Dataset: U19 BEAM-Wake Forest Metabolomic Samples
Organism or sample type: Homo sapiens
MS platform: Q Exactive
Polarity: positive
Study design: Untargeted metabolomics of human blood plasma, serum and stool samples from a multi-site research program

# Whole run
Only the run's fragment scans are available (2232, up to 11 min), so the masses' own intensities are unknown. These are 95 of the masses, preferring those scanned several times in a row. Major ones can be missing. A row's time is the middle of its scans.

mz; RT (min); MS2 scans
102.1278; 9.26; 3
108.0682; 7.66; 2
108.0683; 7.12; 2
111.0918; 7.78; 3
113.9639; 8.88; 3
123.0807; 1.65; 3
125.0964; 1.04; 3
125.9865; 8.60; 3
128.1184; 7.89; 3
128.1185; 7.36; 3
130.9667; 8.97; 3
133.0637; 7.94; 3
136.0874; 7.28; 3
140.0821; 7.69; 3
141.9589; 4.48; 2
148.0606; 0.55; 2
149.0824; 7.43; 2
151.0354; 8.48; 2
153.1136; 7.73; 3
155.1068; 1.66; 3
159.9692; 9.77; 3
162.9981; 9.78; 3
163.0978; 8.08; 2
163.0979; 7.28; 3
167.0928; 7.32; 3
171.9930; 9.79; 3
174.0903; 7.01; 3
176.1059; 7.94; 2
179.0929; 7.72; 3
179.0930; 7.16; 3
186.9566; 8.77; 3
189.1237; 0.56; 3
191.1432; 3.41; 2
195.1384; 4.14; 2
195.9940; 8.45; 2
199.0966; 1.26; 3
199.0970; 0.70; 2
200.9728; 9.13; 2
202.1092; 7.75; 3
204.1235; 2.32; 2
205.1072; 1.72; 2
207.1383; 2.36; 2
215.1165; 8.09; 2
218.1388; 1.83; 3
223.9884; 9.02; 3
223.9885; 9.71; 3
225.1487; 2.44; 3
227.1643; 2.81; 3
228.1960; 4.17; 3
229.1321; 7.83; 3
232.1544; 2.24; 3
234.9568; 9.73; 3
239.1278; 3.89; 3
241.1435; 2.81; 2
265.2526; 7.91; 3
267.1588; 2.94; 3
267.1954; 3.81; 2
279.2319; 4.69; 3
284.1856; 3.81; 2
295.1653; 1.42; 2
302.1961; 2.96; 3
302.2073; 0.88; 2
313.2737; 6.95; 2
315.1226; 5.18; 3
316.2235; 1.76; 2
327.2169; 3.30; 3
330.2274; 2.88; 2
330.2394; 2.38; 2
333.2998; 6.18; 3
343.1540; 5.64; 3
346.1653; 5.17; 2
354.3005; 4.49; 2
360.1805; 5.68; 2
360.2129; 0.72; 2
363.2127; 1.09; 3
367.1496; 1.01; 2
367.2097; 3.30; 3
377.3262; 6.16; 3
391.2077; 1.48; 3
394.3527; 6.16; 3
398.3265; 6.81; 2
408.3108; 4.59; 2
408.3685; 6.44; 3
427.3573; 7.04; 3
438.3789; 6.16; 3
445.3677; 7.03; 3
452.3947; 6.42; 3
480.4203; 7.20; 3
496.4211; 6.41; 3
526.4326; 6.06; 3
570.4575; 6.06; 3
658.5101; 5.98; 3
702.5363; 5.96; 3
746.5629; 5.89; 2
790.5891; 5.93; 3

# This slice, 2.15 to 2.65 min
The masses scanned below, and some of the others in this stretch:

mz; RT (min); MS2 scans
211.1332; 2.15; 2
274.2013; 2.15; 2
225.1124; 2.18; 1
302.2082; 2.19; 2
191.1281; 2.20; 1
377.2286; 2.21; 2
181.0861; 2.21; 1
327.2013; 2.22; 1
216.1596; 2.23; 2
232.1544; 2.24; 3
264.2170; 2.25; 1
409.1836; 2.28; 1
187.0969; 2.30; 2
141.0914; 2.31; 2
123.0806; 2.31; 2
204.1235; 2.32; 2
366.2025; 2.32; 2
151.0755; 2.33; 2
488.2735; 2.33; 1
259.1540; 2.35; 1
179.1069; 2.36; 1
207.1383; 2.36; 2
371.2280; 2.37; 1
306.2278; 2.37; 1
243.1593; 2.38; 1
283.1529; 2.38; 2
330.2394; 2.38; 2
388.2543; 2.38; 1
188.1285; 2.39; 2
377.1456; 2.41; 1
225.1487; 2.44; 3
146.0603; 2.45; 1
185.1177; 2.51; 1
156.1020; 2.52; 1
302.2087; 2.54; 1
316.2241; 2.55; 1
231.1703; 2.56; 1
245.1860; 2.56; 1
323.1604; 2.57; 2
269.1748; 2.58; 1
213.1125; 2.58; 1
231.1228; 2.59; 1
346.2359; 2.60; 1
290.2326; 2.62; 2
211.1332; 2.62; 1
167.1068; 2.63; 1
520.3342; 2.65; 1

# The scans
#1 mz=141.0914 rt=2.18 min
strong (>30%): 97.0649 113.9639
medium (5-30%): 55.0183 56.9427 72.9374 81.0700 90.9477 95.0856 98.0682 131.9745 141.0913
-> Ion formula C8H13O2+; adduct and structure open. Some main peaks are unassigned, so the spectrum may be mixed.

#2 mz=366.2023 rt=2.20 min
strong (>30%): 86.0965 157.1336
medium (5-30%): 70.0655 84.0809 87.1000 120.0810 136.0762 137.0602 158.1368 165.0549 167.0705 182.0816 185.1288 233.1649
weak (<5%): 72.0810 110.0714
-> Likely formula C18H27N3O5 ([M+H]+, ion C18H28N3O5+). Class: Polypeptides.
Structure candidates for C18H27N3O5 [M+H]+, most likely first:
Ile-Ala-Tyr, CCC(C)C(N)C(=O)NC(C)C(=O)NC(Cc1ccc(O)cc1)C(=O)O (0.17)
Ala-Ile-Tyr, CCC(C)C(NC(=O)C(C)N)C(=O)NC(Cc1ccc(O)cc1)C(=O)O (0.10)
Leu-Ala-Tyr, CC(C)CC(N)C(=O)NC(C)C(=O)NC(Cc1ccc(O)cc1)C(=O)O (0.06)
other (0.67)
Assigned peaks:
70.0655 C4H8N+
72.0810 C4H10N+
84.0809 C5H10N+
86.0965 C5H12N+
110.0714 C5H8N3+
120.0810 C8H10N+
136.0762 C8H10NO+
137.0602 C8H9O2+
157.1336 C8H17N2O+
165.0549 C9H9O3+
167.0705 C9H11O3+
182.0816 C9H12NO3+
185.1288 C9H17N2O2+
233.1649 C14H21N2O+

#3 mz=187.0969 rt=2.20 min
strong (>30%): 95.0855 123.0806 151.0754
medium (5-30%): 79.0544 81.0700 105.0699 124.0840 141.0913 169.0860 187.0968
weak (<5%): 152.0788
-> Ion formula C9H15O4+; adduct and structure open.
Assigned peaks:
79.0544 C6H7+
81.0700 C6H9+
95.0855 C7H11+
105.0699 C8H9+
123.0806 C8H11O+
141.0913 C8H13O2+
151.0754 C9H11O2+
169.0860 C9H13O3+
187.0968 C9H15O4+ precursor

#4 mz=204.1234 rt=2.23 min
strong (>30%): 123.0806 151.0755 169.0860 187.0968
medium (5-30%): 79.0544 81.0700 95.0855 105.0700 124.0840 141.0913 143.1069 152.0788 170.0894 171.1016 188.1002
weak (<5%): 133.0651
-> Likely formula C9H14O4 ([M+NH4]+, ion C9H18NO4+).
Assigned peaks:
79.0544 C6H7+
81.0700 C6H9+
95.0855 C7H11+
105.0700 C8H9+
123.0806 C8H11O+
133.0651 C9H9O+
141.0913 C8H13O2+
143.1069 C8H15O2+
151.0755 C9H11O2+
169.0860 C9H13O3+
187.0968 C9H15O4+

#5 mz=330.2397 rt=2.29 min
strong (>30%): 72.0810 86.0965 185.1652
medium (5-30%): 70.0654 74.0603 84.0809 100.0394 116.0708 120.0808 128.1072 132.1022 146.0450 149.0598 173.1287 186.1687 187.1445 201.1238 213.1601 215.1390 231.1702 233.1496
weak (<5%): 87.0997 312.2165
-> Likely formula C16H31N3O4 ([M+H]+, ion C16H32N3O4+).
Structure candidates for C16H31N3O4 [M+H]+, most likely first:
Leu-Val-Val, CC(C)CC(N)C(=O)NC(C(=O)NC(C(=O)O)C(C)C)C(C)C (0.11)
Ile-Val-Val, CCC(C)C(N)C(=O)NC(C(=O)NC(C(=O)O)C(C)C)C(C)C (0.05)
Val-Ile-Val, CCC(C)C(NC(=O)C(N)C(C)C)C(=O)NC(C(=O)O)C(C)C (0.05)
Val-Leu-Val, CC(C)CC(NC(=O)C(N)C(C)C)C(=O)NC(C(=O)O)C(C)C (0.03)
other (0.76)
Assigned peaks:
70.0654 C4H8N+
72.0810 C4H10N+
74.0603 C3H8NO+
84.0809 C5H10N+
86.0965 C5H12N+
100.0394 C4H6NO2+
116.0708 C5H10NO2+
120.0808 C8H10N+
128.1072 C7H14NO+
132.1022 C6H14NO2+
146.0450 C5H8NO4+
149.0598 C9H9O2+
173.1287 C8H17N2O2+
185.1652 C10H21N2O+
187.1445 C9H19N2O2+
201.1238 C9H17N2O3+
213.1601 C11H21N2O2+
215.1390 C10H19N2O3+
231.1702 C11H23N2O3+
233.1496 C10H21N2O4+

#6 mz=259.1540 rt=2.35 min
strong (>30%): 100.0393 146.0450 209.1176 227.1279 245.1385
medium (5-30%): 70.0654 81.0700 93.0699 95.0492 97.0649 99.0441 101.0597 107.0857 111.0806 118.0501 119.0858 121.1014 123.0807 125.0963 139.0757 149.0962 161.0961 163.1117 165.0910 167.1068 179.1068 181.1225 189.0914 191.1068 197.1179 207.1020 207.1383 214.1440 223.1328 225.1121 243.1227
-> Ion formula C13H23O5+; adduct and structure open. This scan alone may not settle the call.
Assigned peaks:
81.0700 C6H9+
93.0699 C7H9+
95.0492 C6H7O+
97.0649 C6H9O+
99.0441 C5H7O2+
101.0597 C5H9O2+
107.0857 C8H11+
111.0806 C7H11O+
119.0858 C9H11+
121.1014 C9H13+
123.0807 C8H11O+
125.0963 C8H13O+
139.0757 C8H11O2+
149.0962 C10H13O+
161.0961 C11H13O+
163.1117 C11H15O+
165.0910 C10H13O2+
167.1068 C10H15O2+
179.1068 C11H15O2+
181.1225 C11H17O2+
189.0914 C12H13O2+
191.1068 C12H15O2+
197.1179 C11H17O3+
207.1020 C12H15O3+
209.1176 C12H17O3+
223.1328 C13H19O3+
225.1121 C12H17O4+
227.1279 C12H19O4+
243.1227 C12H19O5+
245.1385 C12H21O5+

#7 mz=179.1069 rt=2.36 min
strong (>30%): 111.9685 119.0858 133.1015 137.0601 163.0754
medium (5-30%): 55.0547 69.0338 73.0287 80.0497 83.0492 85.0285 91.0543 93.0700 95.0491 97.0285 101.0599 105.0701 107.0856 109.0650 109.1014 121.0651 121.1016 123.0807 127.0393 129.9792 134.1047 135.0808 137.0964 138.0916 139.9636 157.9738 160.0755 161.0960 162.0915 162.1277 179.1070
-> Likely formula C11H14O2 ([M+H]+, ion C11H15O2+).
Assigned peaks:
55.0547 C4H7+
69.0338 C4H5O+
73.0287 C3H5O2+
83.0492 C5H7O+
85.0285 C4H5O2+
91.0543 C7H7+
93.0700 C7H9+
95.0491 C6H7O+
97.0285 C5H5O2+
101.0599 C5H9O2+
105.0701 C8H9+
107.0856 C8H11+
109.0650 C7H9O+
109.1014 C8H13+
119.0858 C9H11+
121.0651 C8H9O+
121.1016 C9H13+
123.0807 C8H11O+
133.1015 C10H13+
135.0808 C9H11O+
137.0601 C8H9O2+
137.0964 C9H13O+
161.0960 C11H13O+
163.0754 C10H11O2+
179.1070 C11H15O2+ precursor

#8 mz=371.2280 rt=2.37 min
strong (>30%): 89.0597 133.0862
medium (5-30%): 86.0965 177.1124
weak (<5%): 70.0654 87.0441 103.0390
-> Small ions: 133.0862 C6H13O3+, 89.0597 C4H9O2+, 86.0965 C5H12N+. Commonly read as 133.0862 (polyethylene glycol unit), 89.0597 (polyethylene glycol unit), 86.0965 (leucine or isoleucine immonium), though other structures fit.

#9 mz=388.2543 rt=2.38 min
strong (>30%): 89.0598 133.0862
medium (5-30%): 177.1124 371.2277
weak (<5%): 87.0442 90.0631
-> Tentatively Octaethylene glycol, OCCOCCOCCOCCOCCOCCOCCOCCO (C16H34O9, [M+NH4]+).
Structure candidates for C16H34O9 [M+NH4]+, most likely first:
Octaethylene glycol, OCCOCCOCCOCCOCCOCCOCCOCCO (0.68)
other (0.32)
Assigned peaks:
87.0442 C4H7O2+
89.0598 C4H9O2+
133.0862 C6H13O3+
177.1124 C8H17O4+
371.2277 C16H35O9+

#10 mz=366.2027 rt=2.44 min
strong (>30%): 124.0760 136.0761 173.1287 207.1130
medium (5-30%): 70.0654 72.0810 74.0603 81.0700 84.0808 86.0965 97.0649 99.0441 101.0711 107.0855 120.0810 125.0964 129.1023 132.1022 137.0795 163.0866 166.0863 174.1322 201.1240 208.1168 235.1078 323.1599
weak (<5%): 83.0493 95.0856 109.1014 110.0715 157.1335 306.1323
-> [M+H]+ of C18H27N3O5; a weak lead is Thr-Val-Phe, CC(C)C(NC(=O)C(N)C(C)O)C(=O)NC(Cc1ccccc1)C(=O)O or something close to it.
Assigned peaks:
70.0654 C4H8N+
72.0810 C4H10N+
74.0603 C3H8NO+
81.0700 C6H9+
83.0493 C5H7O+
84.0808 C5H10N+
86.0965 C5H12N+
95.0856 C7H11+
97.0649 C6H9O+
99.0441 C5H7O2+
101.0711 C4H9N2O+
107.0855 C8H11+
109.1014 C8H13+
110.0715 C5H8N3+
120.0810 C8H10N+
124.0760 C7H10NO+
125.0964 C8H13O+
129.1023 C6H13N2O+
132.1022 C6H14NO2+
136.0761 C8H10NO+
157.1335 C8H17N2O+
163.0866 C9H11N2O+
166.0863 C9H12NO2+
173.1287 C8H17N2O2+
201.1240 C9H17N2O3+
207.1130 C11H15N2O2+
235.1078 C12H15N2O3+
323.1599 C16H23N2O5+

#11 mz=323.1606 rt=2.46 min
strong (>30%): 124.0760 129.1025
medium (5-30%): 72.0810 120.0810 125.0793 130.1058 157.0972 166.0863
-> Ion formula probably C16H23N2O5+. Another ion of the same compound would help confirm this.
Assigned peaks:
72.0810 C4H10N+
120.0810 C8H10N+
124.0760 C7H10NO+
129.1025 C6H13N2O+
157.0972 C7H13N2O2+
166.0863 C9H12NO2+

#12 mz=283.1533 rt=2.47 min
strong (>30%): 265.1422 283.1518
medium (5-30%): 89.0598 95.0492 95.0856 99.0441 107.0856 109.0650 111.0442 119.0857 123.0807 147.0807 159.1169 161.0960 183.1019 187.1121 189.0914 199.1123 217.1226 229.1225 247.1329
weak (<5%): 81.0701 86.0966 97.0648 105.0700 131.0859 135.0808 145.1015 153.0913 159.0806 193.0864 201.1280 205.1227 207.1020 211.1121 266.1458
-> Mass differences fit H2O to 265.1422, 2 H2O to 247.1329, 3 H2O to 229.1225. Small ions: 161.0960 C11H13O+, 159.1169 C12H15+, 153.0913 C9H13O2+, 145.1015 C11H13+, 135.0808 C9H11O+, 131.0859 C10H11+, 123.0807 C8H11O+, 119.0857 C9H11+, 111.0442 C6H7O2+, 109.0650 C7H9O+, 107.0856 C8H11+, 105.0700 C8H9+, 99.0441 C5H7O2+, 97.0648 C6H9O+, 95.0856 C7H11+, 95.0492 C6H7O+, 89.0598 C4H9O2+, 86.0966 C5H12N+, 81.0701 C6H9+. Commonly read as 89.0598 (polyethylene glycol unit), though other structures fit.

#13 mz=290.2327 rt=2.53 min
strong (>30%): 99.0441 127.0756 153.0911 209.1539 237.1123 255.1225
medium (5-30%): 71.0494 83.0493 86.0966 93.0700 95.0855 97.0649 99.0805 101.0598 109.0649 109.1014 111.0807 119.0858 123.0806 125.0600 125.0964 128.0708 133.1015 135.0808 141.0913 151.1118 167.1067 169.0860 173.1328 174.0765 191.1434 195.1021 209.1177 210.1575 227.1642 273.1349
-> Ion formula probably C15H32NO4+.
Assigned peaks:
71.0494 C4H7O+
83.0493 C5H7O+
93.0700 C7H9+
95.0855 C7H11+
97.0649 C6H9O+
99.0441 C5H7O2+
99.0805 C6H11O+
101.0598 C5H9O2+
109.0649 C7H9O+
109.1014 C8H13+
111.0807 C7H11O+
119.0858 C9H11+
123.0806 C8H11O+
125.0600 C7H9O2+
125.0964 C8H13O+
127.0756 C7H11O2+
133.1015 C10H13+
135.0808 C9H11O+
141.0913 C8H13O2+
151.1118 C10H15O+
153.0911 C9H13O2+
173.1328 C13H17+
191.1434 C13H19O+
209.1539 C13H21O2+
227.1642 C13H23O3+

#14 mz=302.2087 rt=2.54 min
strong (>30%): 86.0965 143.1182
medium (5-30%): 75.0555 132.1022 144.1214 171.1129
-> Likely formula C14H27N3O4 ([M+H]+, ion C14H28N3O4+).
Structure candidates for C14H27N3O4 [M+H]+, most likely first:
Gly-Ile-Ile, CCC(C)C(NC(=O)C(NC(=O)CN)C(C)CC)C(=O)O (0.17)
Gly-Leu-Ile, CCC(C)C(NC(=O)C(CC(C)C)NC(=O)CN)C(=O)O (0.05)
Gly-Ile-Leu, CCC(C)C(NC(=O)CN)C(=O)NC(CC(C)C)C(=O)O (0.04)
other (0.74)
Assigned peaks:
75.0555 C2H7N2O+
86.0965 C5H12N+
132.1022 C6H14NO2+
143.1182 C7H15N2O+
171.1129 C8H15N2O2+

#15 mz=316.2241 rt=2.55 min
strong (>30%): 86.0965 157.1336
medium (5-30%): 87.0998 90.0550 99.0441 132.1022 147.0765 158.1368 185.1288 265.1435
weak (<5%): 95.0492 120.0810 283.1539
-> Likely formula C15H29N3O4 ([M+H]+, ion C15H30N3O4+).
Structure candidates for C15H29N3O4 [M+H]+, most likely first:
Ala-Ile-Ile, CCC(C)C(NC(=O)C(NC(=O)C(C)N)C(C)CC)C(=O)O (0.08)
Ala-Ile-Leu, CCC(C)C(NC(=O)C(C)N)C(=O)NC(CC(C)C)C(=O)O (0.06)
Ala-Leu-Ile, CCC(C)C(NC(=O)C(CC(C)C)NC(=O)C(C)N)C(=O)O (0.05)
Ala-Leu-Leu, CC(C)CC(NC(=O)C(CC(C)C)NC(=O)C(C)N)C(=O)O (0.03)
other (0.78)
Assigned peaks:
86.0965 C5H12N+
90.0550 C3H8NO2+
95.0492 C6H7O+
99.0441 C5H7O2+
120.0810 C8H10N+
132.1022 C6H14NO2+
147.0765 C5H11N2O3+
157.1336 C8H17N2O+
185.1288 C9H17N2O2+

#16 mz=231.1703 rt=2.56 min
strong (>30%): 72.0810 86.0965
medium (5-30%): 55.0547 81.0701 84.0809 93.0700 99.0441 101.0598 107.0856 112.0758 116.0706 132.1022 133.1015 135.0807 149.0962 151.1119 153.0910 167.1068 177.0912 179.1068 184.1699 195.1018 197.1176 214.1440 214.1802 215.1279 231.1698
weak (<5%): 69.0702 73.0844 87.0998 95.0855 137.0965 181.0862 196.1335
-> Ion formula C11H23N2O3+; adduct and structure open. Class: Carboxylic acids and derivatives.
Assigned peaks:
55.0547 C4H7+
69.0702 C5H9+
72.0810 C4H10N+
81.0701 C6H9+
84.0809 C5H10N+
86.0965 C5H12N+
93.0700 C7H9+
95.0855 C7H11+
99.0441 C5H7O2+
101.0598 C5H9O2+
107.0856 C8H11+
112.0758 C6H10NO+
116.0706 C5H10NO2+
132.1022 C6H14NO2+
133.1015 C10H13+
135.0807 C9H11O+
137.0965 C9H13O+
149.0962 C10H13O+
151.1119 C10H15O+
153.0910 C9H13O2+
167.1068 C10H15O2+
196.1335 C11H18NO2+
214.1440 C11H20NO3+
231.1698 C11H23N2O3+ precursor

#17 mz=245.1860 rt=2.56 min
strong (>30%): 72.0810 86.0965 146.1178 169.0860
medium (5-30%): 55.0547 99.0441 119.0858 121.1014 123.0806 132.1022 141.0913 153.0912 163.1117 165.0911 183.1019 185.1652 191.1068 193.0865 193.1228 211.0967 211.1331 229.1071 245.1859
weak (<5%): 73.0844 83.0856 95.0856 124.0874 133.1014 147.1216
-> Likely formula C12H24N2O3 ([M+H]+, ion C12H25N2O3+). Class: Carboxylic acids and derivatives.
Structure candidates for C12H24N2O3 [M+H]+, most likely first:
COC(=O)C(CC(C)C)NC(=O)C(N)C(C)C (0.17)
other (0.83)
Assigned peaks:
55.0547 C4H7+
72.0810 C4H10N+
83.0856 C6H11+
86.0965 C5H12N+
95.0856 C7H11+
99.0441 C5H7O2+
119.0858 C9H11+
121.1014 C9H13+
123.0806 C8H11O+
132.1022 C6H14NO2+
133.1014 C10H13+
141.0913 C8H13O2+
146.1178 C7H16NO2+
153.0912 C9H13O2+
163.1117 C11H15O+
185.1652 C10H21N2O+
245.1859 C12H25N2O3+ precursor

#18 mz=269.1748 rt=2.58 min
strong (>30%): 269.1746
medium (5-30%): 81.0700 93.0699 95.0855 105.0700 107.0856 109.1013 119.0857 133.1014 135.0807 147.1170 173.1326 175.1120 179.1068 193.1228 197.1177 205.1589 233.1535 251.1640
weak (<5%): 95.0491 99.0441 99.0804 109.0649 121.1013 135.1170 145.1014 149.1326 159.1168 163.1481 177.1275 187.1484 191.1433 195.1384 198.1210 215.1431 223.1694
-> Likely formula C15H24O4 ([M+H]+, ion C15H25O4+).
Assigned peaks:
81.0700 C6H9+
93.0699 C7H9+
95.0491 C6H7O+
95.0855 C7H11+
99.0441 C5H7O2+
99.0804 C6H11O+
105.0700 C8H9+
107.0856 C8H11+
109.0649 C7H9O+
109.1013 C8H13+
119.0857 C9H11+
121.1013 C9H13+
133.1014 C10H13+
135.0807 C9H11O+
135.1170 C10H15+
145.1014 C11H13+
147.1170 C11H15+
149.1326 C11H17+
159.1168 C12H15+
163.1481 C12H19+
173.1326 C13H17+
175.1120 C12H15O+
177.1275 C12H17O+
179.1068 C11H15O2+
187.1484 C14H19+
191.1433 C13H19O+
193.1228 C12H17O2+
195.1384 C12H19O2+
197.1177 C11H17O3+
205.1589 C14H21O+
215.1431 C15H19O+
223.1694 C14H23O2+
233.1535 C15H21O2+
251.1640 C15H23O3+
269.1746 C15H25O4+ precursor

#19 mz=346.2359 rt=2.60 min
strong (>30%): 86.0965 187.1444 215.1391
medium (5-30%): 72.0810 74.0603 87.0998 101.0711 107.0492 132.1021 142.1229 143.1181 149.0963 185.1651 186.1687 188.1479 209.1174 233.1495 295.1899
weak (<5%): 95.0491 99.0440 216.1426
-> Small ions: 149.0963 C10H13O+, 143.1181 C7H15N2O+, 142.1229 C8H16NO+, 132.1021 C6H14NO2+, 107.0492 C7H7O+, 101.0711 C4H9N2O+, 86.0965 C5H12N+, 74.0603 C3H8NO+, 72.0810 C4H10N+. Commonly read as 86.0965 (leucine or isoleucine immonium), though other structures fit.

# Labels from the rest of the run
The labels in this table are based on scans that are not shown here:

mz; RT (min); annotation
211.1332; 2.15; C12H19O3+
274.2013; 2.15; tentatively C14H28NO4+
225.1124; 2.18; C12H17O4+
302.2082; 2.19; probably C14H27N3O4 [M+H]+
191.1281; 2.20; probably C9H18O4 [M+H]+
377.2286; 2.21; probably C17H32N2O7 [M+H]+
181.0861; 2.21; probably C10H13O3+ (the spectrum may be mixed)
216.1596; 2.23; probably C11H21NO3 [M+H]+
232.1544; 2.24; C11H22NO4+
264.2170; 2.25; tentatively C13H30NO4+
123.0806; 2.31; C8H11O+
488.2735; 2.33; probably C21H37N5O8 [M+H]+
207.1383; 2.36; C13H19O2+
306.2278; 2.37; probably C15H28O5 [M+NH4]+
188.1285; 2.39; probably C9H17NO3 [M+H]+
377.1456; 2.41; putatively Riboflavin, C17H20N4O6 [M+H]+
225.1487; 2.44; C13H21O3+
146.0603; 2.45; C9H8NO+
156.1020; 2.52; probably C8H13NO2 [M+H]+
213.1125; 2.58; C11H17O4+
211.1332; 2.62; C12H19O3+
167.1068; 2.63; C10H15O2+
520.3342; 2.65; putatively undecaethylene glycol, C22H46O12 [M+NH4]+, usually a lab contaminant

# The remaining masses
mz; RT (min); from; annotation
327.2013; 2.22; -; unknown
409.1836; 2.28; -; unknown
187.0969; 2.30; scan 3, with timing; probably [M+H]+ of the molecule that gives 204.1235 (C9H14O4)
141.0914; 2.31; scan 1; probably C8H13O2+ (the spectrum may be mixed)
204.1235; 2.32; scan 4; probably C9H14O4 [M+NH4]+
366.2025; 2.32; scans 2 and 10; tentatively Thr-Val-Phe or an isomer, C18H27N3O5 [M+H]+
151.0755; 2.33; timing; probably [M+H-2H2O]+ of the molecule that gives 204.1235 (C9H14O4)
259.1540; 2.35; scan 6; probably C13H23O5+
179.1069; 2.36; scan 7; probably C11H14O2 [M+H]+
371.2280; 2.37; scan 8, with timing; probably [M+H]+ of the molecule that gives 388.2543 (tentatively Octaethylene glycol), usually a lab contaminant
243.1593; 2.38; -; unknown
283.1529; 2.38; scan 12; unknown
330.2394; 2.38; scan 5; probably C16H31N3O4 [M+H]+
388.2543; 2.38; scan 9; tentatively Octaethylene glycol, C16H34O9 [M+NH4]+, usually a lab contaminant
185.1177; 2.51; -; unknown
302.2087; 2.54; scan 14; probably C14H27N3O4 [M+H]+
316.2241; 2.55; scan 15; probably C15H29N3O4 [M+H]+
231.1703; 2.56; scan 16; C11H23N2O3+
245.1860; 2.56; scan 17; probably C12H24N2O3 [M+H]+
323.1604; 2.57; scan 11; tentatively C16H23N2O5+
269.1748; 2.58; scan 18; probably C15H24O4 [M+H]+
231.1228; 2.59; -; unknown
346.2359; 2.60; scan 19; unknown
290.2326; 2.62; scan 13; tentatively C15H32NO4+

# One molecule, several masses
- At 2.32 min, 3 masses probably come from one molecule, C9H14O4: 204.1235 [M+NH4]+, 187.0969 [M+H]+ and 151.0755 [M+H-2H2O]+.
- At 2.38 min, 2 masses probably come from one molecule, tentatively Octaethylene glycol (C16H34O9), usually a lab contaminant: 388.2543 [M+NH4]+ and 371.2280 [M+H]+.